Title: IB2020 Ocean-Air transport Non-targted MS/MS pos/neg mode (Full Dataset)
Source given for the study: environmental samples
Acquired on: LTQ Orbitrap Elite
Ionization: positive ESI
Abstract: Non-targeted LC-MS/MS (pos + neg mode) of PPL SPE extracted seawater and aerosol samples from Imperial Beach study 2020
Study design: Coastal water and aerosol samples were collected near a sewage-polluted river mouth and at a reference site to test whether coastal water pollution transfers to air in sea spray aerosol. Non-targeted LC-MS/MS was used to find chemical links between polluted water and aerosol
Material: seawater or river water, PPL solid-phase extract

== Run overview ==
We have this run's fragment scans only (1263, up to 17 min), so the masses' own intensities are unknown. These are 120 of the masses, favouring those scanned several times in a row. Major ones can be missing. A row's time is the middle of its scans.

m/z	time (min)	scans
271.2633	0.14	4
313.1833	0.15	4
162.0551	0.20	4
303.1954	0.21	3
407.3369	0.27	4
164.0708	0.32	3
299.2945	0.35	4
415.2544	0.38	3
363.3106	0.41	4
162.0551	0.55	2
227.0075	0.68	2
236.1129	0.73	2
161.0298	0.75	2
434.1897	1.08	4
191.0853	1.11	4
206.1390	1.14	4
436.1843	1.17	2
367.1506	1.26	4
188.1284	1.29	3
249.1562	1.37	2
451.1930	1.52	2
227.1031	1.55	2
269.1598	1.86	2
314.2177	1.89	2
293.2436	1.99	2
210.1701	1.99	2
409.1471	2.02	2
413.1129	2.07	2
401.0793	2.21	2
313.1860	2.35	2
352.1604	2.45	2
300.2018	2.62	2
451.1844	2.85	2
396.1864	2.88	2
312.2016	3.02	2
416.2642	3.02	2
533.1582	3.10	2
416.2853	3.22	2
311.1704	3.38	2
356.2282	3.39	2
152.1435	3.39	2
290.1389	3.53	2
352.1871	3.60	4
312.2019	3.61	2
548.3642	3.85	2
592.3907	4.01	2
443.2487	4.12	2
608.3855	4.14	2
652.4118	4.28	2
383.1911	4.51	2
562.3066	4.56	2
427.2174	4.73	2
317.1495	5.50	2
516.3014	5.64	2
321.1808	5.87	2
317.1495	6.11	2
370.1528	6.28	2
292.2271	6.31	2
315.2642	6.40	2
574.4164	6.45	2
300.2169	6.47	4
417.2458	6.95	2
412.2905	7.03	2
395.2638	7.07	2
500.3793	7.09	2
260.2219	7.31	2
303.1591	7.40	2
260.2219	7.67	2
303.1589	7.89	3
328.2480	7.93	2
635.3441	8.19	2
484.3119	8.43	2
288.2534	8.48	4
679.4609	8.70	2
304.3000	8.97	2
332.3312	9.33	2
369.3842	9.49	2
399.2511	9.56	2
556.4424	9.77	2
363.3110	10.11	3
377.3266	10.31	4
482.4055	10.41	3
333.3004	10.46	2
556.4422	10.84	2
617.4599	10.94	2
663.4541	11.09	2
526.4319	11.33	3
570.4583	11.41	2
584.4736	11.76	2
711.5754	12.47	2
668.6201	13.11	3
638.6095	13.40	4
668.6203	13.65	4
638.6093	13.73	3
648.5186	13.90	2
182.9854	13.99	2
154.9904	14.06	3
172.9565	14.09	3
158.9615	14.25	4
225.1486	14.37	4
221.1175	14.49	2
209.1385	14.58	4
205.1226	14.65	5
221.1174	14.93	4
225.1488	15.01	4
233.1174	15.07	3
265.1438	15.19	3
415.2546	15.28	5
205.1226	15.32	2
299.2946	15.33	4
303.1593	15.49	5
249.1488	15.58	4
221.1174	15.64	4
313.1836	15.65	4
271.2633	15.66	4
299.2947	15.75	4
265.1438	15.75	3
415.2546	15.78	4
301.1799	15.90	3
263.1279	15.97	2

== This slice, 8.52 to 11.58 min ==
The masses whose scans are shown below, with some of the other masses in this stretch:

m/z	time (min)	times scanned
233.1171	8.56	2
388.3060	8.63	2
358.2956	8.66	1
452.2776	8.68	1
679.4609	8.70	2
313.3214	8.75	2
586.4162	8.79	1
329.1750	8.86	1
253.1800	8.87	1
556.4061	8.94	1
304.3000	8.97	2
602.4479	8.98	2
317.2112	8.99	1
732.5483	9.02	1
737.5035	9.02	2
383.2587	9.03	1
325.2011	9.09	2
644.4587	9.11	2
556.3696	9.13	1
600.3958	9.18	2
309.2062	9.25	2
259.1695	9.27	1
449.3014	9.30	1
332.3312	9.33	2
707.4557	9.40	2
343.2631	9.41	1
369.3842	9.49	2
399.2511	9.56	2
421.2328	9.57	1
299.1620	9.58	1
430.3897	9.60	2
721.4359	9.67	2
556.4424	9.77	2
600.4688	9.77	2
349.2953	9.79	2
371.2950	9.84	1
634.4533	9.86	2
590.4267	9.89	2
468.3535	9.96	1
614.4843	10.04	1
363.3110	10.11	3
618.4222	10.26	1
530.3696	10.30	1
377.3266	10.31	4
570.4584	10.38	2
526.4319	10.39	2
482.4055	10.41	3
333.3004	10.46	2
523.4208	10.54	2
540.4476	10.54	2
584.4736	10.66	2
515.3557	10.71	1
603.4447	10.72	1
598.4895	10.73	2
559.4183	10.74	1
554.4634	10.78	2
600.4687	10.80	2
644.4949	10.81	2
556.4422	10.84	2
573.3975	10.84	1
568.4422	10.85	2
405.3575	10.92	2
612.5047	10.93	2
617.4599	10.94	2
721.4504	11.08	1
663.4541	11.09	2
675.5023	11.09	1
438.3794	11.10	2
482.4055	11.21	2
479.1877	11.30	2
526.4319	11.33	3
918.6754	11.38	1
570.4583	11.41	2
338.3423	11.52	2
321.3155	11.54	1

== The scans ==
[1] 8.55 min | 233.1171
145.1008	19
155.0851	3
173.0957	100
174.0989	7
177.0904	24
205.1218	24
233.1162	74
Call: Ion formula C14H17O3+; adduct and structure open. Estimated probability 1.00.
Assigned peaks:
145.1008 = C11H13+ loss of C3H4O3
173.0957 = C12H13O+ loss of C2H4O2
177.0904 = C11H13O2+ loss of C3H4O
205.1218 = C13H17O2+ loss of CO
233.1162 = precursor

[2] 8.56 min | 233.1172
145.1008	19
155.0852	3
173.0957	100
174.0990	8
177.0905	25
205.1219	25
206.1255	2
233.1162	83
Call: Ion formula C14H17O3+; adduct and structure open. Estimated probability 1.00.
Assigned peaks:
145.1008 = C11H13+ loss of C3H4O3
173.0957 = C12H13O+ loss of C2H4O2
177.0905 = C11H13O2+ loss of C3H4O
205.1219 = C13H17O2+ loss of CO
233.1162 = precursor

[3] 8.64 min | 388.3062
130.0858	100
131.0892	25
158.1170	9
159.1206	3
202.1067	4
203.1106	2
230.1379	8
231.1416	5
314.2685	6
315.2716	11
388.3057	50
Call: Tentative composition C21H42NO5+. Estimated probability 0.90.
Assigned peaks:
130.0858 = C6H12NO2+
158.1170 = C8H16NO2+
202.1067 = C9H16NO4+ loss of C12H26O
230.1379 = C11H20NO4+ loss of C10H22O
314.2685 = C18H36NO3+ loss of C3H6O2
388.3057 = precursor

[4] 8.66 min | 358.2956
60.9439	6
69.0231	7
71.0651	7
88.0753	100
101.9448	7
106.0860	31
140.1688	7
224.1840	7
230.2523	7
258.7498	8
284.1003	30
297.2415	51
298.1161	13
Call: Ion formula C20H40NO4+; adduct and structure open. Estimated probability 0.95.
Assigned peaks:
88.0753 = C4H10NO+
106.0860 = C4H12NO2+
297.2415 = C18H33O3+ loss of C2H7NO

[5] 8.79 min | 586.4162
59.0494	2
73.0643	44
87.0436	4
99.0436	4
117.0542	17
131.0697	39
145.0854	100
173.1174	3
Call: Likely formula C28H56O11 ([M+NH4]+, ion C28H60NO11+). Estimated probability 0.97.
Candidates for C28H56O11 [M+NH4]+, with the chance of each:
CCCCCCCOCCOCCOCCOCCOCCOCCOCCOCCOCCC(=O)OCC 30%
none of these 70%
Assigned peaks:
73.0643 = C4H9O+
87.0436 = C4H7O2+
99.0436 = C5H7O2+
117.0542 = C5H9O3+
131.0697 = C6H11O3+
145.0854 = C7H13O3+

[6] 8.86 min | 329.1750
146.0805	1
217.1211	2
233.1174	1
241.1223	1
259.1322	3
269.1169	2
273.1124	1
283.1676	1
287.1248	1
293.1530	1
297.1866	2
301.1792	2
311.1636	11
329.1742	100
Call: Likely formula C20H24O4 ([M+H]+, ion C20H25O4+). Estimated probability 0.80.
Candidates for C20H24O4 [M+H]+, with the chance of each:
Bharangin, CC(C)C1=CC2=CC=C3C(C)(C)CC(=O)OC3(C)CC2=C(O)C1=O 17%
CC(C)C1=C(O)C(=O)C2=C(C=CC3C4(C)CCCC3(C2)OC4)C1=O 4%
CC(C)C(=O)c1c(O)c2c(c3c1OC(C)(C)C=C3)OC(C)(C)C=C2 4%
none of these 75%
Assigned peaks:
217.1211 = C14H17O2+ loss of C6H8O2
241.1223 = C16H17O2+ loss of C4H8O2
259.1322 = C16H19O3+ loss of C4H6O
269.1169 = C17H17O3+ loss of C3H8O
283.1676 = C19H23O2+ loss of CH2O2
293.1530 = C20H21O2+ loss of 2 H2O
301.1792 = C19H25O3+ loss of CO
311.1636 = C20H23O3+ loss of H2O
329.1742 = precursor

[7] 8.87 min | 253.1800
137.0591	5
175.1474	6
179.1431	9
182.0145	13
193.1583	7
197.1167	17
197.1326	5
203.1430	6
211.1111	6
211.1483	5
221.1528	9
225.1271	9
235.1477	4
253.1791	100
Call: Likely formula C15H24O3 ([M+H]+, ion C15H25O3+). Estimated probability 0.92.
Assigned peaks:
137.0591 = C8H9O2+ loss of C7H16O
175.1474 = C13H19+ loss of C2H6O3
179.1431 = C12H19O+ loss of C3H6O2
193.1583 = C13H21O+ loss of C2H4O2
197.1167 = C11H17O3+ loss of C4H8
203.1430 = C14H19O+
221.1528 = C14H21O2+ loss of CH4O
253.1791 = precursor

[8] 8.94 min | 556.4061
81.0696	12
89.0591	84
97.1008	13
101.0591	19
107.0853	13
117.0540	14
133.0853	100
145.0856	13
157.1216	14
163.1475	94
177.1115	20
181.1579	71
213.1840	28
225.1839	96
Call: Tentative composition C27H58NO10+. Estimated probability 0.58.
Assigned peaks:
81.0696 = C6H9+
89.0591 = C4H9O2+
97.1008 = C7H13+
101.0591 = C5H9O2+
107.0853 = C8H11+
117.0540 = C5H9O3+
133.0853 = C6H13O3+
145.0856 = C7H13O3+
157.1216 = C9H17O2+
163.1475 = C12H19+
177.1115 = C8H17O4+
181.1579 = C12H21O+
213.1840 = C13H25O2+
225.1839 = C14H25O2+

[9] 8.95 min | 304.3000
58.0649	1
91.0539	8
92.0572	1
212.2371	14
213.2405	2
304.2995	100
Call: [M]+ of C21H38N: Benzododecinium, CCCCCCCCCCCC[N+](C)(C)Cc1ccccc1, or an isomer much like it. Estimated probability 0.97.
Assigned peaks:
58.0649 = C3H8N+
91.0539 = C7H7+
212.2371 = C14H30N+ loss of C7H8
304.2995 = precursor

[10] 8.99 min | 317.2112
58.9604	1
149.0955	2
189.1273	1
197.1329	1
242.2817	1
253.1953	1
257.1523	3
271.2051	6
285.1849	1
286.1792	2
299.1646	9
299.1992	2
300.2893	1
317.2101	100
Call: Likely formula C20H28O3 ([M+H]+, ion C20H29O3+). Estimated probability 0.73.
Candidates for C20H28O3 [M+H]+, with the chance of each:
C=C1C(=O)C23CCC4C(C)(C(=O)O)CCCC4(C)C2CCC1C3 13%
7-oxo-13-epi-pimara-8,15-dien-18-oic acid, C=CC1(C)CCC2=C(C1)C(=O)CC1C(C)(C(=O)O)CCCC21C 4%
none of these 83%
Assigned peaks:
149.0955 = C10H13O+ loss of C10H16O2
189.1273 = C13H17O+ loss of C7H12O2
253.1953 = C19H25+ loss of CH2O2 + H2O
257.1523 = C17H21O2+ loss of C3H8O
271.2051 = C19H27O+ loss of CH2O2
285.1849 = C19H25O2+ loss of CH4O
299.1992 = C20H27O2+ loss of H2O
317.2101 = precursor

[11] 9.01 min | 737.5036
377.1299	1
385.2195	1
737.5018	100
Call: [M+Na]+ of C36H74O13, probably PPG (12), CC(O)COC(C)COC(C)COC(C)COC(C)COC(C)COC(C)COC(C)COC(C)COC(C)COC(C)COC(C)CO. This ion alone may not settle the call. Estimated probability 0.76.

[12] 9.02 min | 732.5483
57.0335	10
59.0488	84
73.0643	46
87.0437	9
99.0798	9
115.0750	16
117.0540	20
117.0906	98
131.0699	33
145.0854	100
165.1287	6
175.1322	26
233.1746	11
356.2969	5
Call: Elutes with scan 11, and the two masses fit one molecule, C36H74O13, as [M+Na]+ there and [M+NH4]+ here. [M+NH4]+ of C36H74O13, probably PPG (12), CC(O)COC(C)COC(C)COC(C)COC(C)COC(C)COC(C)COC(C)COC(C)COC(C)COC(C)COC(C)CO. This scan alone may not settle the call. Estimated probability 0.75.
Candidates for C36H74O13 [M+NH4]+, with the chance of each:
PPG (12), CC(O)COC(C)COC(C)COC(C)COC(C)COC(C)COC(C)COC(C)COC(C)COC(C)COC(C)COC(C)CO 75%
none of these 25%
Assigned peaks:
57.0335 = C3H5O+
59.0488 = C3H7O+
73.0643 = C4H9O+
87.0437 = C4H7O2+
99.0798 = C6H11O+
115.0750 = C6H11O2+
117.0540 = C5H9O3+
117.0906 = C6H13O2+
131.0699 = C6H11O3+
145.0854 = C7H13O3+
175.1322 = C9H19O3+
233.1746 = C12H25O4+

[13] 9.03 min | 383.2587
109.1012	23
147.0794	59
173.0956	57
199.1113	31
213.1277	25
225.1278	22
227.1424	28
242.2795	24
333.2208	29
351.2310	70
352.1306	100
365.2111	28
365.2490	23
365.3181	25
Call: Ion formula C25H35O3+; adduct and structure open. Estimated probability 0.92.
Assigned peaks:
109.1012 = C8H13+
147.0794 = C10H11O+
173.0956 = C12H13O+
199.1113 = C14H15O+ loss of C11H20O2
227.1424 = C16H19O+ loss of C9H16O2
333.2208 = C24H29O+
351.2310 = C24H31O2+ loss of CH4O

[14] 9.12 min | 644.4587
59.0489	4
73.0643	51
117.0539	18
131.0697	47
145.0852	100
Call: Likely formula C31H62O12 ([M+NH4]+, ion C31H66NO12+). Estimated probability 0.94.
Candidates for C31H62O12 [M+NH4]+, with the chance of each:
CCCCCCCCOCCOCCOCCOCCOCCOCCOCCOCCOCCOCCC(=O)OCC 48%
none of these 52%
Assigned peaks:
59.0489 = C3H7O+
73.0643 = C4H9O+
117.0539 = C5H9O3+
131.0697 = C6H11O3+
145.0852 = C7H13O3+

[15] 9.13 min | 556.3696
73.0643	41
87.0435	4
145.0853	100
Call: Likely formula C26H50O11 ([M+NH4]+, ion C26H54NO11+). Estimated probability 0.74.
Assigned peaks:
73.0643 = C4H9O+
145.0853 = C7H13O3+

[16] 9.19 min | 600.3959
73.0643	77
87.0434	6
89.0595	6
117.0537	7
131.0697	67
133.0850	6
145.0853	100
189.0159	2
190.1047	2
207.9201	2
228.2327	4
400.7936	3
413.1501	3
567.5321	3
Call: Likely formula C28H54O12 ([M+NH4]+, ion C28H58NO12+). Estimated probability 0.96.
Assigned peaks:
73.0643 = C4H9O+
87.0434 = C4H7O2+
89.0595 = C4H9O2+
117.0537 = C5H9O3+
131.0697 = C6H11O3+
133.0850 = C6H13O3+
145.0853 = C7H13O3+

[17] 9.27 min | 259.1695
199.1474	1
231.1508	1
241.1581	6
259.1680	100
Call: Likely formula C17H22O2 ([M+H]+, ion C17H23O2+). Estimated probability 0.81.
Assigned peaks:
199.1474 = C15H19+ loss of C2H4O2
241.1581 = C17H21O+ loss of H2O
259.1680 = precursor

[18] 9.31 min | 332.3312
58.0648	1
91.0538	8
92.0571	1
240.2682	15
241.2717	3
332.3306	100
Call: [M]+ of C23H42N: Benzyl-dimethyl-tetradecylammonium, CCCCCCCCCCCCCC[N+](C)(C)Cc1ccccc1, or an isomer much like it. Estimated probability 0.96. Likely class: Benzene and substituted derivatives.
Assigned peaks:
58.0648 = C3H8N+
91.0538 = C7H7+
240.2682 = C16H34N+ loss of C7H8
332.3306 = precursor

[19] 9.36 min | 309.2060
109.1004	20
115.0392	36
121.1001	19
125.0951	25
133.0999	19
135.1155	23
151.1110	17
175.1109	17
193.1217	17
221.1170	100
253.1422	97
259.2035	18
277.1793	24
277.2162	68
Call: Tentative composition C18H29O4+. Estimated probability 0.84.
Assigned peaks:
109.1004 = C8H13+
115.0392 = C5H7O3+ loss of C13H22O
121.1001 = C9H13+ loss of C9H16O4
125.0951 = C8H13O+ loss of C10H16O3
133.0999 = C10H13+ loss of C8H16O4
135.1155 = C10H15+ loss of C8H14O4
151.1110 = C10H15O+ loss of C8H14O3
175.1109 = C12H15O+ loss of C6H14O3
193.1217 = C12H17O2+ loss of C6H12O2
221.1170 = C13H17O3+ loss of C5H12O
253.1422 = C14H21O4+ loss of C4H8
277.1793 = C17H25O3+ loss of CH4O

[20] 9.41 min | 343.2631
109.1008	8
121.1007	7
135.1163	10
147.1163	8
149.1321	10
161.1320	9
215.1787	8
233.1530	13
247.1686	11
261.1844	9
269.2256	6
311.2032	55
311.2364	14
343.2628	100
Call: Ion formula C23H35O2+; adduct and structure open. Estimated probability 0.99.
Candidates, with the chance of each:
CC(CCC(=O)O)C1CCC2C3CCC4CC(O)CCC4(C)C3CC(O)C12 as [M+H-2H2O]+ 6%
COC(=O)CCC1CCC2C3CCC4CC(O)CCC4(C)C3CC(O)C12C as [M+H-2H2O]+ (in silico) 5%
COC(=O)C=CC1CCC2C3CCC4CC(O)CCC4(C)C3CCC12C as [M+H-H2O]+ 3%
COC(=O)CCC1CCC2C3C(O)CC4CC(O)CCC4(C)C3CCC12C as [M+H-2H2O]+ 3%
none of these 83%
Assigned peaks:
109.1008 = C8H13+
121.1007 = C9H13+
135.1163 = C10H15+
147.1163 = C11H15+ loss of C12H20O2
149.1321 = C11H17+ loss of C12H18O2
161.1320 = C12H17+ loss of C11H18O2
215.1787 = C16H23+ loss of C7H12O2
233.1530 = C15H21O2+ loss of C8H14
247.1686 = C16H23O2+ loss of C7H12
261.1844 = C17H25O2+ loss of C6H10
269.2256 = C20H29+ loss of C3H6O2
311.2364 = C22H31O+ loss of CH4O
343.2628 = precursor

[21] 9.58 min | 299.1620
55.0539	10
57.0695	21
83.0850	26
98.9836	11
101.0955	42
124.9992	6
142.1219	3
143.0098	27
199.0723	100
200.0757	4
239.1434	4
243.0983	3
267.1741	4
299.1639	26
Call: [M+H]+, C12H27O6P, C(COCCCC)OP(=O)(O)OCCOCCCC, Bis(2-butoxyethyl) hydrogen phosphate [level 2] No standard was run, so an isomer is possible.
Assigned peaks:
55.0539 = C4H7+
57.0695 = C4H9+
83.0850 = C6H11+
98.9836 = H4O4P+
101.0955 = C6H13O+ loss of C6H15O5P
143.0098 = C2H8O5P+ loss of C10H20O
199.0723 = C6H16O5P+ loss of C6H12O
243.0983 = C8H20O6P+ loss of C4H8
299.1639 = precursor

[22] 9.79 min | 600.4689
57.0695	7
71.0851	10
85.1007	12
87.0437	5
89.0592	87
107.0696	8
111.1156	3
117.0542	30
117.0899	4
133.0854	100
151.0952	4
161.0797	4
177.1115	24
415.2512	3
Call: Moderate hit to Polidocanol, CCCCCCCCCCCCOCCOCCOCCOCCOCCOCCOCCOCCOCCO; C30H62O10 as [M+NH4]+. The formula is firmer than the structure. The spectrum does not place double bonds or branches.
Assigned peaks:
57.0695 = C4H9+
71.0851 = C5H11+
85.1007 = C6H13+
87.0437 = C4H7O2+
89.0592 = C4H9O2+
107.0696 = C4H11O3+
111.1156 = C8H15+
117.0899 = C6H13O2+
133.0854 = C6H13O3+
177.1115 = C8H17O4+
415.2512 = C18H39O10+ loss of C12H27N

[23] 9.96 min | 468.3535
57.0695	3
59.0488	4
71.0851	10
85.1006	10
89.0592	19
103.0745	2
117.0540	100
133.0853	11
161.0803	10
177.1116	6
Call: Likely CCCCCCCCCCOCCOCCOCCOCCOCCOCC(=O)OC or a close isomer (C23H46O8, [M+NH4]+). Estimated probability 0.74.
Assigned peaks:
71.0851 = C5H11+
85.1006 = C6H13+
89.0592 = C4H9O2+
117.0540 = C5H9O3+
133.0853 = C6H13O3+
161.0803 = C7H13O4+
177.1116 = C8H17O4+

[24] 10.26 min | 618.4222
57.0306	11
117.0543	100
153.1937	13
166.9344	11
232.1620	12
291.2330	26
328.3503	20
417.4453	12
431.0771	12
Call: Tentative composition C32H60NO10+. Estimated probability 0.69.
Candidates for C32H56O10 [M+NH4]+, with the chance of each:
CCCCCCCCCc1ccc(OCCOCCOCCOCCOCCOCCOCCOCCC(=O)O)cc1 13%
none of these 87%
Assigned peaks:
117.0543 = C5H9O3+

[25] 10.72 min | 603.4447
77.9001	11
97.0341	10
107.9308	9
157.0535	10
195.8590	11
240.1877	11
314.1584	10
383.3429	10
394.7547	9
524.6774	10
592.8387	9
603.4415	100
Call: Ion formula C31H64NaO9+; adduct and structure open. This ion alone may not settle the call.

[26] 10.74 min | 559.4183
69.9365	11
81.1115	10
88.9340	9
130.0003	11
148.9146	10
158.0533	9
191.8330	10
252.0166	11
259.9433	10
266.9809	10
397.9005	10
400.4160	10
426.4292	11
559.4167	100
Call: Ion formula C29H60NaO8+; adduct and structure open. This ion alone may not settle the call.

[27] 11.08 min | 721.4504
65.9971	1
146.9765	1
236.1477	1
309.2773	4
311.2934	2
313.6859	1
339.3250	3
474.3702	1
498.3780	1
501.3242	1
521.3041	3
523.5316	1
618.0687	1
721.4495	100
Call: Ion formula C38H66NaO11+; adduct and structure open. This scan alone may not settle the call. Estimated probability 0.94.
Assigned peaks:
309.2773 = C20H37O2+
311.2934 = C20H39O2+
339.3250 = C22H43O2+
474.3702 = C30H50O4+•
501.3242 = C23H49O11+
521.3041 = C27H46NaO8+
721.4495 = precursor

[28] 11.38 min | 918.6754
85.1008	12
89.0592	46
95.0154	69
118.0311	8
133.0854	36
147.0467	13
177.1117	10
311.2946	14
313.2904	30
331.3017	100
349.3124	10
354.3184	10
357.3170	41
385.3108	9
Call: Fragments with one fitting formula: 133.0854 C6H13O3+, 89.0592 C4H9O2+, 85.1008 C6H13+. Commonly read as 133.0854 (polyethylene glycol unit), 89.0592 (polyethylene glycol unit), though other structures fit.

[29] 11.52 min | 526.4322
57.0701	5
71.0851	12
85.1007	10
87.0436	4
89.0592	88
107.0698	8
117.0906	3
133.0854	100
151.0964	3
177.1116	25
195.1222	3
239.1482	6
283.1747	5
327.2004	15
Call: Likely formula C27H56O8 ([M+NH4]+, ion C27H60NO8+). Estimated probability 0.97.
Candidates for C27H56O8 [M+NH4]+, with the chance of each:
CCCCCCCCCCCCCOCCOCCOCCOCCOCCOCCOCCO 19%
CCCCCCCCCCCC(C)OCCOCCOCCOCCOCCOCCOCCO (in silico) 10%
none of these 71%
Assigned peaks:
57.0701 = C4H9+
71.0851 = C5H11+
85.1007 = C6H13+
107.0698 = C4H11O3+
239.1482 = C10H23O6+
283.1747 = C12H27O7+
327.2004 = C14H31O8+ loss of C13H29N

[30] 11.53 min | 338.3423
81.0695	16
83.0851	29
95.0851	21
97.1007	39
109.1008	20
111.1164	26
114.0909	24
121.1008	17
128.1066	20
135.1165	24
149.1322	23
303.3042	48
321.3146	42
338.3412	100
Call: Lipid FA 22:1 amide (C22H43NO, [M+H]+), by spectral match.
Assigned peaks:
81.0695 = C6H9+
83.0851 = C6H11+
95.0851 = C7H11+
97.1007 = C7H13+
109.1008 = C8H13+
111.1164 = C8H15+
114.0909 = C6H12NO+
121.1008 = C9H13+
128.1066 = C7H14NO+
135.1165 = C10H15+
149.1322 = C11H17+
303.3042 = C22H39+ loss of H2O + NH3
321.3146 = C22H41O+ loss of NH3
338.3412 = precursor

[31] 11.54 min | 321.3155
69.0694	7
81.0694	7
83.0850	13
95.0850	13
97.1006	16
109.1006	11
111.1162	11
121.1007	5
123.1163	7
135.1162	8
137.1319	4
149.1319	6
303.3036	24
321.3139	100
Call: Elutes with scan 30, and the two masses fit one molecule, C22H43NO, as [M+H]+ there and [M+H-NH3]+ here. The ion is then C22H41O+.
Assigned peaks:
69.0694 = C5H9+
81.0694 = C6H9+
83.0850 = C6H11+
95.0850 = C7H11+
97.1006 = C7H13+
109.1006 = C8H13+
111.1162 = C8H15+
121.1007 = C9H13+
123.1163 = C9H15+ loss of C13H26O
135.1162 = C10H15+ loss of C12H26O
137.1319 = C10H17+ loss of C12H24O
149.1319 = C11H17+ loss of C11H24O
303.3036 = C22H39+ loss of H2O
321.3139 = precursor

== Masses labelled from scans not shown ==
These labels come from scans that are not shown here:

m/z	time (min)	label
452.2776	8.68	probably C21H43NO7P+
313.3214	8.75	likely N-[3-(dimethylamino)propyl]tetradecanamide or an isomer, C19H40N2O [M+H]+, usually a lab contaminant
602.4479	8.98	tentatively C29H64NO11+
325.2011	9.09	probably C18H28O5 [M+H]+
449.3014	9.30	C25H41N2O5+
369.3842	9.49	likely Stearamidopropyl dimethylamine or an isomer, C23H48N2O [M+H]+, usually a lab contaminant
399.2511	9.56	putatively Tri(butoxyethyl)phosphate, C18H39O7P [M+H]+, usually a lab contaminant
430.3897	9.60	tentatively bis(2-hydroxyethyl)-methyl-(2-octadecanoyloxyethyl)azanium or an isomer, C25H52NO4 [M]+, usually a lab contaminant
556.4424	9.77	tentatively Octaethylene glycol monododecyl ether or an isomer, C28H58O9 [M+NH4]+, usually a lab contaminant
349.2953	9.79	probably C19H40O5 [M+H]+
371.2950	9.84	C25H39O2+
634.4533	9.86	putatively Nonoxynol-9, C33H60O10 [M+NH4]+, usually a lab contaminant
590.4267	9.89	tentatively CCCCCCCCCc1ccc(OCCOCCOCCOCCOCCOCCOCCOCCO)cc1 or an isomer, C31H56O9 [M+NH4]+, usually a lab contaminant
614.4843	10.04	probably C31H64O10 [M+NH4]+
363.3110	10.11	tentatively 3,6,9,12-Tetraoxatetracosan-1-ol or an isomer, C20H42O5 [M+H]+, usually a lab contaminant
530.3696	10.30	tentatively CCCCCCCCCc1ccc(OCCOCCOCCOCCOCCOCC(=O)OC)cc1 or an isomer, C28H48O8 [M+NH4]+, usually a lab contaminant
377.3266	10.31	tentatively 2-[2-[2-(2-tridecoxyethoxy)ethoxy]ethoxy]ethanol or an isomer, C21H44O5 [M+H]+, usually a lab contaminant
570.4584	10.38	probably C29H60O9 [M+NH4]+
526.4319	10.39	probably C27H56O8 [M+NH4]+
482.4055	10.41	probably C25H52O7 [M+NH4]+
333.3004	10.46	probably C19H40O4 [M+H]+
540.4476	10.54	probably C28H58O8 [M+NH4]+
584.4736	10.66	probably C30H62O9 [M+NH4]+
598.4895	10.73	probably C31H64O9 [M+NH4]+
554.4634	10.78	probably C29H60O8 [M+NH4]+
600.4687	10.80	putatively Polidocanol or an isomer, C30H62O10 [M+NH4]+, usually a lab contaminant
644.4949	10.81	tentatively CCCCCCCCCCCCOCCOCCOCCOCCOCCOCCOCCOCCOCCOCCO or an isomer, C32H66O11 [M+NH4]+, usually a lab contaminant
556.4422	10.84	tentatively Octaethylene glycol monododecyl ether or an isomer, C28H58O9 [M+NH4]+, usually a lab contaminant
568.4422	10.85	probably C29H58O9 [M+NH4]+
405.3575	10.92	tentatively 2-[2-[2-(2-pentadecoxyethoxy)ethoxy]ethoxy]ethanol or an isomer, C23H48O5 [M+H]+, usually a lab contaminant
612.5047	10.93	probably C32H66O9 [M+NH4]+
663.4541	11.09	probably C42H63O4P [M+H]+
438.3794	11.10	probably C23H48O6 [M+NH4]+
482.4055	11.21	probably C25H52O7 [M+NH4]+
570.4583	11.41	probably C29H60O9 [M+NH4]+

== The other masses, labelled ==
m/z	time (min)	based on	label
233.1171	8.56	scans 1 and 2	C14H17O3+
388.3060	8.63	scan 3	tentatively C21H42NO5+
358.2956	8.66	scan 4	C20H40NO4+
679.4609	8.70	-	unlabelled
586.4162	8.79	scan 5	probably C28H56O11 [M+NH4]+
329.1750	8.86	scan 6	probably C20H24O4 [M+H]+
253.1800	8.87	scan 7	probably C15H24O3 [M+H]+
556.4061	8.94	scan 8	tentatively C27H58NO10+
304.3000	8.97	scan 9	Benzododecinium or an isomer, C21H38N [M]+, usually a lab contaminant
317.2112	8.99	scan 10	probably C20H28O3 [M+H]+
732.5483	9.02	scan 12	likely PPG (12), C36H74O13 [M+NH4]+, usually a lab contaminant
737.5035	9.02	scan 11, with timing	probably [M+Na]+ of the molecule that gives 732.5483 (likely PPG (12)), usually a lab contaminant
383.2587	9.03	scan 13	C25H35O3+
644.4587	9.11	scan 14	probably C31H62O12 [M+NH4]+
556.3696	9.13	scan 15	probably C26H50O11 [M+NH4]+
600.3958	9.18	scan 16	probably C28H54O12 [M+NH4]+
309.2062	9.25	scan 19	tentatively C18H29O4+
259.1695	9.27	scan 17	probably C17H22O2 [M+H]+
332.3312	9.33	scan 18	Benzyl-dimethyl-tetradecylammonium or an isomer, C23H42N [M]+, usually a lab contaminant
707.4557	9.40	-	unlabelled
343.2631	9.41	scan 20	C23H35O2+
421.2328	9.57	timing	probably [M+Na]+ of the molecule that gives 399.2511 (putatively Tri(butoxyethyl)phosphate), usually a lab contaminant
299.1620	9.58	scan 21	putatively Bis(2-butoxyethyl) hydrogen phosphate, C12H27O6P [M+H]+, usually a lab contaminant
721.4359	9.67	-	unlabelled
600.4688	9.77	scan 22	tentatively Polidocanol or an isomer, C30H62O10 [M+NH4]+, usually a lab contaminant
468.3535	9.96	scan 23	likely CCCCCCCCCCOCCOCCOCCOCCOCCOCC(=O)OC or an isomer, C23H46O8 [M+NH4]+, usually a lab contaminant
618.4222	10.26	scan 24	tentatively C32H60NO10+
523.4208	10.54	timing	probably [M+H]+ of the molecule that gives 540.4476 (C28H58O8)
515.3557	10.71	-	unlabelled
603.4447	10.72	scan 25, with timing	probably [M+Na]+ of the molecule that gives 598.4895 (C31H64O9)
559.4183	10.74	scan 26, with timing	probably [M+Na]+ of the molecule that gives 554.4634 (C29H60O8)
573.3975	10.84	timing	probably [M+Na]+ of the molecule that gives 568.4422 (C29H58O9)
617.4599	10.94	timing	probably [M+Na]+ of the molecule that gives 612.5047 (C32H66O9)
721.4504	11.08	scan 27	probably C38H66NaO11+
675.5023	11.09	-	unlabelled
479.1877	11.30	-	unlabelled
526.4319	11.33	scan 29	probably C27H56O8 [M+NH4]+
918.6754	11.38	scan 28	unlabelled
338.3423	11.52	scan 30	putatively FA 22:1 amide, C22H43NO [M+H]+, usually a lab contaminant
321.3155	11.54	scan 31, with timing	probably [M+H-NH3]+ of the molecule that gives 338.3423 (putatively FA 22:1 amide), usually a lab contaminant

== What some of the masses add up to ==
- At 9.02 min, 2 masses probably come from one molecule, likely PPG (12) (C36H74O13), usually a lab contaminant: 732.5483 [M+NH4]+ and 737.5035 [M+Na]+.
- At 9.56 min, 2 masses probably come from one molecule, putatively Tri(butoxyethyl)phosphate (C18H39O7P), usually a lab contaminant: 399.2511 [M+H]+ and 421.2328 [M+Na]+.
- At 10.54 min, 2 masses probably come from one molecule, C28H58O8: 540.4476 [M+NH4]+ and 523.4208 [M+H]+.
- At 10.73 min, 2 masses probably come from one molecule, C31H64O9: 598.4895 [M+NH4]+ and 603.4447 [M+Na]+.
- At 10.78 min, 2 masses probably come from one molecule, C29H60O8: 554.4634 [M+NH4]+ and 559.4183 [M+Na]+.
- At 10.85 min, 2 masses probably come from one molecule, C29H58O9: 568.4422 [M+NH4]+ and 573.3975 [M+Na]+.
- At 10.93 min, 2 masses probably come from one molecule, C32H66O9: 612.5047 [M+NH4]+ and 617.4599 [M+Na]+.
- At 11.52 min, 2 masses probably come from one molecule, putatively FA 22:1 amide (C22H43NO), usually a lab contaminant: 338.3423 [M+H]+ and 321.3155 [M+H-NH3]+.